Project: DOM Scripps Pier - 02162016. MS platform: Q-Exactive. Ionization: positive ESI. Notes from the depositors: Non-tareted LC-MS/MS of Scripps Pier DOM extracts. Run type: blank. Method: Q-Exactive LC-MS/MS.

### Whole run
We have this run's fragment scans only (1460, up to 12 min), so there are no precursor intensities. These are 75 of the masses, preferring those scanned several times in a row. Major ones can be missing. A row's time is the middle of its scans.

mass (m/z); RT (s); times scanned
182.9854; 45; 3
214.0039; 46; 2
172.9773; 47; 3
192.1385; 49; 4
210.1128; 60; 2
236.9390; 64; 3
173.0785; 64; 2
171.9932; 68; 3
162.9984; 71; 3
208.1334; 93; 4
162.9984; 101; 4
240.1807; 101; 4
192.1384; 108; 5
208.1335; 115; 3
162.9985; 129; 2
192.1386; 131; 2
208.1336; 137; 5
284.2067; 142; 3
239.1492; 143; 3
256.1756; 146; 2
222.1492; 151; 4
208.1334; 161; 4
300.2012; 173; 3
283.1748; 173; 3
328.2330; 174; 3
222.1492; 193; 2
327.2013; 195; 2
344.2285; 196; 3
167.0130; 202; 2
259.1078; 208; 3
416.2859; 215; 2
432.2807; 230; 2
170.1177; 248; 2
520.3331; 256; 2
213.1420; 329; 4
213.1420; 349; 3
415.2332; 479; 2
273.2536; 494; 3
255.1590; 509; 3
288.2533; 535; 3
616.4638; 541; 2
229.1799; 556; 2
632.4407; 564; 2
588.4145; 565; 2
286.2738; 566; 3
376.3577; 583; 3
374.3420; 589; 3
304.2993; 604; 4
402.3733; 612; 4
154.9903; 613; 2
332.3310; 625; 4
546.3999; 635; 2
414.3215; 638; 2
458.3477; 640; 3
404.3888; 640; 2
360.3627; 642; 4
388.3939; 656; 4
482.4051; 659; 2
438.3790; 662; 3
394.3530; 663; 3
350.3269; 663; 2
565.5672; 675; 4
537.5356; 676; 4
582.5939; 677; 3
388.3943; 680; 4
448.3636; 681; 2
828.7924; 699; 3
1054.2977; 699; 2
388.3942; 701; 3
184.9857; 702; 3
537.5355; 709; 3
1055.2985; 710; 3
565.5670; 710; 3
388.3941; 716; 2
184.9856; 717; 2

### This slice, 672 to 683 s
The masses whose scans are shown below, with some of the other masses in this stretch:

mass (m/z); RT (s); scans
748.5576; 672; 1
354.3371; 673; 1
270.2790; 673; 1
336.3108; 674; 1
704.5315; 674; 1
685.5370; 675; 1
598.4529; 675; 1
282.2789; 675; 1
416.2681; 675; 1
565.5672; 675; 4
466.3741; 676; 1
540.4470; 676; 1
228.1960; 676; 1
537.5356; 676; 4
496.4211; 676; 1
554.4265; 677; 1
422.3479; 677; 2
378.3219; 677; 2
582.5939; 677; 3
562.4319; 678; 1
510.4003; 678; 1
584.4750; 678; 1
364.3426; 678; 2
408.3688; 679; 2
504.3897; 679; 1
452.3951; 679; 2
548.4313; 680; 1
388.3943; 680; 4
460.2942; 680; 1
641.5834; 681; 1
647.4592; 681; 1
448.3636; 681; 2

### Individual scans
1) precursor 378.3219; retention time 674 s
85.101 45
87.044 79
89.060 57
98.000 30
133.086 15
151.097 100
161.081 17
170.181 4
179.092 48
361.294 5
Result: C20H44NO5+; most likely C20H40O5 as [M+NH4]+. No structure assigned.
Peaks:
- 85.101: C6H13+
- 87.044: C4H7O2+
- 151.097: C6H15O4+
- 161.081: C7H13O4+
- 179.092: C7H15O5+
- 361.294: C20H41O5+ loss of NH3

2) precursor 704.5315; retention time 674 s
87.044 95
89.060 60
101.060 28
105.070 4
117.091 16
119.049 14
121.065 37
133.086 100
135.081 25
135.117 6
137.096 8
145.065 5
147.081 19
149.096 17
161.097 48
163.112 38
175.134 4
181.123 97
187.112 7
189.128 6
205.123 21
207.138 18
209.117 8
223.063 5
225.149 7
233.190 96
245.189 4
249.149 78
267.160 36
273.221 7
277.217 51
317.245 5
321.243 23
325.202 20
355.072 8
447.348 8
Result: Ranked ion formulas (unconfirmed): C38H74NO10+ 0.80. Assuming C38H74NO10+: fragments: 325.202 C18H29O5+, 321.243 C20H33O3+, 277.217 C18H29O2+, 273.221 C19H29O+, 267.160 C15H23O4+, 249.149 C15H21O3+, 233.190 C16H25O+, 225.149 C13H21O3+, 207.138 C13H19O2+, 205.123 C13H17O2+, 189.128 C13H17O+, 187.112 C13H15O+, 181.123 C11H17O2+, 163.112 C11H15O+, 161.097 C11H13O+, 149.096 C10H13O+, 147.081 C10H11O+, 145.065 C10H9O+, 137.096 C9H13O+, 135.117 C10H15+, 135.081 C9H11O+, 121.065 C8H9O+, 119.049 C8H7O+, 117.091 C6H13O2+, 105.070 C8H9+, 101.060 C5H9O2+, 87.044 C4H7O2+. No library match.

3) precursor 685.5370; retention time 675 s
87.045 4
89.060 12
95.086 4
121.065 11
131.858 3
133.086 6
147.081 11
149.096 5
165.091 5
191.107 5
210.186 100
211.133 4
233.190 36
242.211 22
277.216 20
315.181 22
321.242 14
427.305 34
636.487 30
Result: Tentative composition C38H73N2O8+.
Peaks:
- 121.065: C8H9O+
- 147.081: C10H11O+
- 149.096: C10H13O+
- 165.091: C10H13O2+
- 191.107: C12H15O2+
- 210.186: C13H24NO+
- 211.133: C12H19O3+
- 233.190: C16H25O+
- 242.211: C14H28NO2+
- 277.216: C18H29O2+
- 315.181: C16H27O6+
- 321.242: C20H33O3+
- 427.305: C24H43O6+
- 636.487: C37H66NO7+

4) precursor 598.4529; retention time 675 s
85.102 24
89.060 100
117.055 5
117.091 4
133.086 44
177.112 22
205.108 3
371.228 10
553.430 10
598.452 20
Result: C30H64NO10+; most likely C30H60O10 as [M+NH4]+. No structure assigned. Likely class: Carboxylic acids and derivatives.
Candidates for C30H60O10 [M+NH4]+, with the chance of each:
- CCCCCCCCCCCCCC(=O)OCCOCCOCCOCCOCCOCCOCCOCCO 0.22
- other 0.78
Peaks:
- 85.102: C6H13+
- 89.060: C4H9O2+
- 117.055: C5H9O3+
- 117.091: C6H13O2+
- 133.086: C6H13O3+
- 177.112: C8H17O4+
- 371.228: C16H35O9+
- 553.430: C29H61O9+ loss of CH3NO
- 598.452: C30H64NO10+ precursor

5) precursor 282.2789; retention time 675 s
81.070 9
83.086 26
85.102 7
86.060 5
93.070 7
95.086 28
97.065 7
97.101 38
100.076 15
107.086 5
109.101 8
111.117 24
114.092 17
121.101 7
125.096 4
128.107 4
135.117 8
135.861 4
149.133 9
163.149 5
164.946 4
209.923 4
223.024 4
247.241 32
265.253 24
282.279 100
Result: Composition C18H36NO+; not identified further. Likely class: Fatty Acyls. May be an in-source fragment.
Peaks:
- 81.070: C6H9+
- 83.086: C6H11+
- 85.102: C6H13+
- 86.060: C4H8NO+
- 93.070: C7H9+
- 95.086: C7H11+
- 97.065: C6H9O+
- 97.101: C7H13+
- 100.076: C5H10NO+
- 107.086: C8H11+
- 109.101: C8H13+
- 111.117: C8H15+
- 114.092: C6H12NO+
- 121.101: C9H13+
- 125.096: C8H13O+
- 128.107: C7H14NO+
- 135.117: C10H15+
- 149.133: C11H17+
- 265.253: C18H33O+ loss of NH3
- 282.279: C18H36NO+ precursor

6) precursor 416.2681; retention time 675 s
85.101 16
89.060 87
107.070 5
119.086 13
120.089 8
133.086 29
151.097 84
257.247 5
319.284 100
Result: Tentatively 2-[2-(2-dodecoxyethoxy)ethoxy]ethyl hydrogen sulfate, CCCCCCCCCCCCOCCOCCOCCOS(=O)(=O)O or a related isomer (C18H38O7S, [M+NH4]+). Likely class: Organic sulfuric acids and derivatives.
Peaks:
- 85.101: C6H13+
- 89.060: C4H9O2+
- 107.070: C4H11O3+
- 119.086: C9H11+
- 133.086: C6H13O3+
- 151.097: C6H15O4+
- 319.284: C18H39O4+ loss of H3NO3S

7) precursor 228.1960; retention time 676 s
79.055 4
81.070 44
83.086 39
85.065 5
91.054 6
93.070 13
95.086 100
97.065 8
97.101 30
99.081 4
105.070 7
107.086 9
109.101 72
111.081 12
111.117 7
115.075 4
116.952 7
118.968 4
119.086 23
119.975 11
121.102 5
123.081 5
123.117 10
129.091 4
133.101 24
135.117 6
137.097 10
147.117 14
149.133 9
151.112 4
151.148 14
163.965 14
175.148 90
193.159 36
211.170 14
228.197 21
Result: Composition C13H26NO2+; not identified further. Likely class: Fatty Acyls.
Peaks:
- 81.070: C6H9+
- 83.086: C6H11+
- 85.065: C5H9O+
- 91.054: C7H7+
- 93.070: C7H9+
- 95.086: C7H11+
- 97.065: C6H9O+
- 97.101: C7H13+
- 105.070: C8H9+
- 107.086: C8H11+
- 109.101: C8H13+
- 111.081: C7H11O+
- 111.117: C8H15+
- 115.075: C6H11O2+
- 119.086: C9H11+
- 121.102: C9H13+
- 123.081: C8H11O+
- 123.117: C9H15+
- 129.091: C7H13O2+ loss of C6H13N
- 133.101: C10H13+
- 135.117: C10H15+
- 147.117: C11H15+
- 149.133: C11H17+
- 151.148: C11H19+ loss of C2H7NO2
- 175.148: C13H19+ loss of 2 H2O + NH3
- 193.159: C13H21O+ loss of H2O + NH3
- 211.170: C13H23O2+ loss of NH3
- 228.197: C13H26NO2+ precursor

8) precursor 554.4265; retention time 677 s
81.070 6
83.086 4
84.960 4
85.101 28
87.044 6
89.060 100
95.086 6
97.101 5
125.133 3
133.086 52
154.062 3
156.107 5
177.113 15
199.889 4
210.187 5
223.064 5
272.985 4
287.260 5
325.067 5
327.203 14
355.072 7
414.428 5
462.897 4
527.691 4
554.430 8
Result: C28H60NO9+; most likely C28H56O9 as [M+NH4]+. No structure assigned. Likely class: Carboxylic acids and derivatives.
Candidates for C28H56O9 [M+NH4]+, with the chance of each:
- CCCCCCCCCCCCCOCCOCCOCCOCCOCCOCCOCCOC=O (in silico) 0.14
- other 0.86
Peaks:
- 81.070: C6H9+
- 85.101: C6H13+
- 87.044: C4H7O2+
- 89.060: C4H9O2+
- 95.086: C7H11+
- 97.101: C7H13+
- 133.086: C6H13O3+
- 177.113: C8H17O4+
- 287.260: C17H35O3+
- 327.203: C14H31O8+
- 554.430: C28H60NO9+ precursor

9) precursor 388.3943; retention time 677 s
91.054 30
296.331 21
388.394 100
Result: [M]+ of C27H50N: N-Benzyldimethylstearyl ammonium, CCCCCCCCCCCCCCCCCC[N+](C)(C)Cc1ccccc1, or an isomer much like it. Likely class: Benzene and substituted derivatives.
Peaks:
- 91.054: C7H7+
- 296.331: C20H42N+ loss of C7H8
- 388.394: C27H50N+ precursor

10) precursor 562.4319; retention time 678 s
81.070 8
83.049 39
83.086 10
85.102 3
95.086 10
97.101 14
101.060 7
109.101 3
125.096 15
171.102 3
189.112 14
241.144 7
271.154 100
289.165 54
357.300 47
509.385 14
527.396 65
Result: Composition C30H60NO8+; not identified further.
Peaks:
- 81.070: C6H9+
- 83.049: C5H7O+
- 83.086: C6H11+
- 95.086: C7H11+
- 97.101: C7H13+
- 101.060: C5H9O2+
- 125.096: C8H13O+
- 189.112: C9H17O4+
- 241.144: C13H21O4+
- 271.154: C14H23O5+
- 289.165: C14H25O6+
- 357.300: C21H41O4+
- 509.385: C30H53O6+ loss of 2 H2O + NH3
- 527.396: C30H55O7+ loss of H2O + NH3

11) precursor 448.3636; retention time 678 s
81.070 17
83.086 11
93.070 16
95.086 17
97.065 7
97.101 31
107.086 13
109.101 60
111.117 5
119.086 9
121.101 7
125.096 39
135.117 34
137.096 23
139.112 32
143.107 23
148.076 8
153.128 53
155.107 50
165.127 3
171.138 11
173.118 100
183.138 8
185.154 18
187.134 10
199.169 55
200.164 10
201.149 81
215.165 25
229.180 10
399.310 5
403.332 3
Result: C24H50NO6+; most likely C24H46O6 as [M+NH4]+. No structure assigned.
Peaks:
- 81.070: C6H9+
- 83.086: C6H11+
- 93.070: C7H9+
- 95.086: C7H11+
- 97.065: C6H9O+
- 97.101: C7H13+
- 107.086: C8H11+
- 109.101: C8H13+
- 111.117: C8H15+
- 119.086: C9H11+
- 121.101: C9H13+
- 125.096: C8H13O+
- 135.117: C10H15+
- 137.096: C9H13O+
- 139.112: C9H15O+
- 143.107: C8H15O2+
- 153.128: C10H17O+
- 155.107: C9H15O2+
- 171.138: C10H19O2+
- 173.118: C9H17O3+
- 183.138: C11H19O2+
- 185.154: C11H21O2+
- 187.134: C10H19O3+
- 199.169: C12H23O2+
- 200.164: C11H22NO2+
- 201.149: C11H21O3+
- 215.165: C12H23O3+
- 229.180: C13H25O3+
- 399.310: C23H43O5+

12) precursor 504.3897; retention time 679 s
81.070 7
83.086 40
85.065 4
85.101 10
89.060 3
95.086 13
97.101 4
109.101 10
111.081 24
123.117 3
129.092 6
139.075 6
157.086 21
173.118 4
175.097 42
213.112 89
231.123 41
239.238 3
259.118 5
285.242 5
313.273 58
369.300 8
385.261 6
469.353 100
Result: C27H54NO7+; most likely C27H50O7 as [M+NH4]+. No structure assigned. Likely class: Glycerolipids.
Peaks:
- 81.070: C6H9+
- 83.086: C6H11+
- 85.101: C6H13+
- 95.086: C7H11+
- 97.101: C7H13+
- 109.101: C8H13+
- 111.081: C7H11O+
- 129.092: C7H13O2+
- 139.075: C8H11O2+
- 157.086: C8H13O3+
- 175.097: C8H15O4+
- 213.112: C11H17O4+
- 231.123: C11H19O5+
- 259.118: C12H19O6+
- 285.242: C17H33O3+
- 313.273: C19H37O3+
- 369.300: C22H41O4+
- 469.353: C27H49O6+ loss of H2O + NH3

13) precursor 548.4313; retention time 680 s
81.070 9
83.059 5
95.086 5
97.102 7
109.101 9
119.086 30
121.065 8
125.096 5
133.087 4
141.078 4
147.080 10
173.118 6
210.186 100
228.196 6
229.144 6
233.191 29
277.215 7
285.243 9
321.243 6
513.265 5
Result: Tentative composition C33H58NO5+.
Peaks:
- 81.070: C6H9+
- 95.086: C7H11+
- 97.102: C7H13+
- 109.101: C8H13+
- 119.086: C9H11+
- 121.065: C8H9O+
- 125.096: C8H13O+
- 147.080: C10H11O+
- 173.118: C9H17O3+
- 210.186: C13H24NO+
- 228.196: C13H26NO2+
- 229.144: C12H21O4+
- 233.191: C16H25O+
- 285.243: C17H33O3+
- 321.243: C20H33O3+

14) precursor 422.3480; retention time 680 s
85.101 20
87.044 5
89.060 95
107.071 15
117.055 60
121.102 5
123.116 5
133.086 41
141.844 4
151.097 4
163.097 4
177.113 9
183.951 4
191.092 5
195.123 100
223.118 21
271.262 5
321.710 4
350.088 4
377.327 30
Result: C22H48NO6+; most likely C22H44O6 as [M+NH4]+. No structure assigned. Likely class: Carboxylic acids and derivatives.
Candidates for C22H44O6 [M+NH4]+, with the chance of each:
- CCCCCCCCCCCCCOCCOCCOCCOCCOC=O (in silico) 0.12
- other 0.88
Peaks:
- 85.101: C6H13+
- 87.044: C4H7O2+
- 107.071: C4H11O3+
- 117.055: C5H9O3+
- 121.102: C9H13+
- 163.097: C7H15O4+
- 191.092: C8H15O5+
- 195.123: C8H19O5+
- 223.118: C9H19O6+
- 377.327: C21H45O5+ loss of CH3NO

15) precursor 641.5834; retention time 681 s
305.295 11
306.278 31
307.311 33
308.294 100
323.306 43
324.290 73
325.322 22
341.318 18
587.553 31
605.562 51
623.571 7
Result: C38H77N2O5+; most likely C38H76N2O5 as [M+H]+. No structure assigned. Likely class: Fatty Acyls.
Candidates for C38H76N2O5 [M+H]+, with the chance of each:
- CCCCCCC(O)CCCCCCCCCCC(=O)NCCNC(=O)CCCCCCCCCCC(O)CCCCCCO (in silico) 0.17
- other 0.83
Peaks:
- 305.295: C20H37N2+
- 306.278: C20H36NO+
- 307.311: C20H39N2+
- 308.294: C20H38NO+
- 323.306: C20H39N2O+
- 324.290: C20H38NO2+
- 325.322: C20H41N2O+
- 341.318: C20H41N2O2+
- 587.553: C38H71N2O2+ loss of 3 H2O
- 605.562: C38H73N2O3+ loss of 2 H2O
- 623.571: C38H75N2O4+ loss of H2O

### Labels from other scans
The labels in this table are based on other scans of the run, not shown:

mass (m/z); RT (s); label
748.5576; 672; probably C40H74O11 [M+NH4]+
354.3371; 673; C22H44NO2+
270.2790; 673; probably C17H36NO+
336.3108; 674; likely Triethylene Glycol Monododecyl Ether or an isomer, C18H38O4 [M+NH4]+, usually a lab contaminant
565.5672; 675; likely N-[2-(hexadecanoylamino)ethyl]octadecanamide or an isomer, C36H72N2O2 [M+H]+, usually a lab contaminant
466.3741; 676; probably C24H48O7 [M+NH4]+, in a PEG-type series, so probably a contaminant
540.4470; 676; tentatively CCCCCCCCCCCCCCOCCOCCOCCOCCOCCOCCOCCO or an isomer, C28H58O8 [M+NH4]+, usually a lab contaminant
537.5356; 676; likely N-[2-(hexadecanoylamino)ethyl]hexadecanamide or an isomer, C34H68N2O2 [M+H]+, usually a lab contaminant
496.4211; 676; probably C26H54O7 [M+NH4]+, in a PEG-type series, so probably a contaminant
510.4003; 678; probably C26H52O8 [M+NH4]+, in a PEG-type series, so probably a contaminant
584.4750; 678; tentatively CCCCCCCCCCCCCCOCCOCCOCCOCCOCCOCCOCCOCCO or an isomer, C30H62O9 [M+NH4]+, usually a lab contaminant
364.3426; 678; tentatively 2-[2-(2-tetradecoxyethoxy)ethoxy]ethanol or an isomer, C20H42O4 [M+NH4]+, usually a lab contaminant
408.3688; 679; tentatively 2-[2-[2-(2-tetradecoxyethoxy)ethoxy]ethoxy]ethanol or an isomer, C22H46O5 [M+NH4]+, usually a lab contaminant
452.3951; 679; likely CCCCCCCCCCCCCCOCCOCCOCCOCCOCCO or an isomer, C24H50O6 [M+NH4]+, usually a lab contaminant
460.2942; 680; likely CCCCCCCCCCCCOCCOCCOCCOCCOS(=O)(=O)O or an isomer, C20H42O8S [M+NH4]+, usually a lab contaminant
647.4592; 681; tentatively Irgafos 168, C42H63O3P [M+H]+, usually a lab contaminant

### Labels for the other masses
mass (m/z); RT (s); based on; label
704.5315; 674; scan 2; unknown
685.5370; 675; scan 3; tentatively C38H73N2O8+
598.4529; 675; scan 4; probably C30H60O10 [M+NH4]+, in a PEG-type series, so probably a contaminant
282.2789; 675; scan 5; C18H36NO+
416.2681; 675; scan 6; tentatively 2-[2-(2-dodecoxyethoxy)ethoxy]ethyl hydrogen sulfate or an isomer, C18H38O7S [M+NH4]+, usually a lab contaminant
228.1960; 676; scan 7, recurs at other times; C13H26NO2+ (perhaps background, or a peak's tail)
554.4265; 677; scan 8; probably C28H56O9 [M+NH4]+, in a PEG-type series, so probably a contaminant
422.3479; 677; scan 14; probably C22H44O6 [M+NH4]+, in a PEG-type series, so probably a contaminant
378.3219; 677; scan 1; probably C20H40O5 [M+NH4]+, in a PEG-type series, so probably a contaminant
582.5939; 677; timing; probably [M+NH4]+ of the molecule that gives 565.5672 (likely N-[2-(hexadecanoylamino)ethyl]octadecanamide or an isomer), usually a lab contaminant
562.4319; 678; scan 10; C30H60NO8+
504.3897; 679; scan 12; probably C27H50O7 [M+NH4]+
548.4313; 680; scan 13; tentatively C33H58NO5+
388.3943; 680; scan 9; N-Benzyldimethylstearyl ammonium or an isomer, C27H50N [M]+, usually a lab contaminant
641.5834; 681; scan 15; probably C38H76N2O5 [M+H]+
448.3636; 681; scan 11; probably C24H46O6 [M+NH4]+

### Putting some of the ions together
- At 675 s, 2 masses probably come from one molecule, likely N-[2-(hexadecanoylamino)ethyl]octadecanamide or an isomer (C36H72N2O2), usually a lab contaminant: 565.5672 [M+H]+ and 582.5939 [M+NH4]+.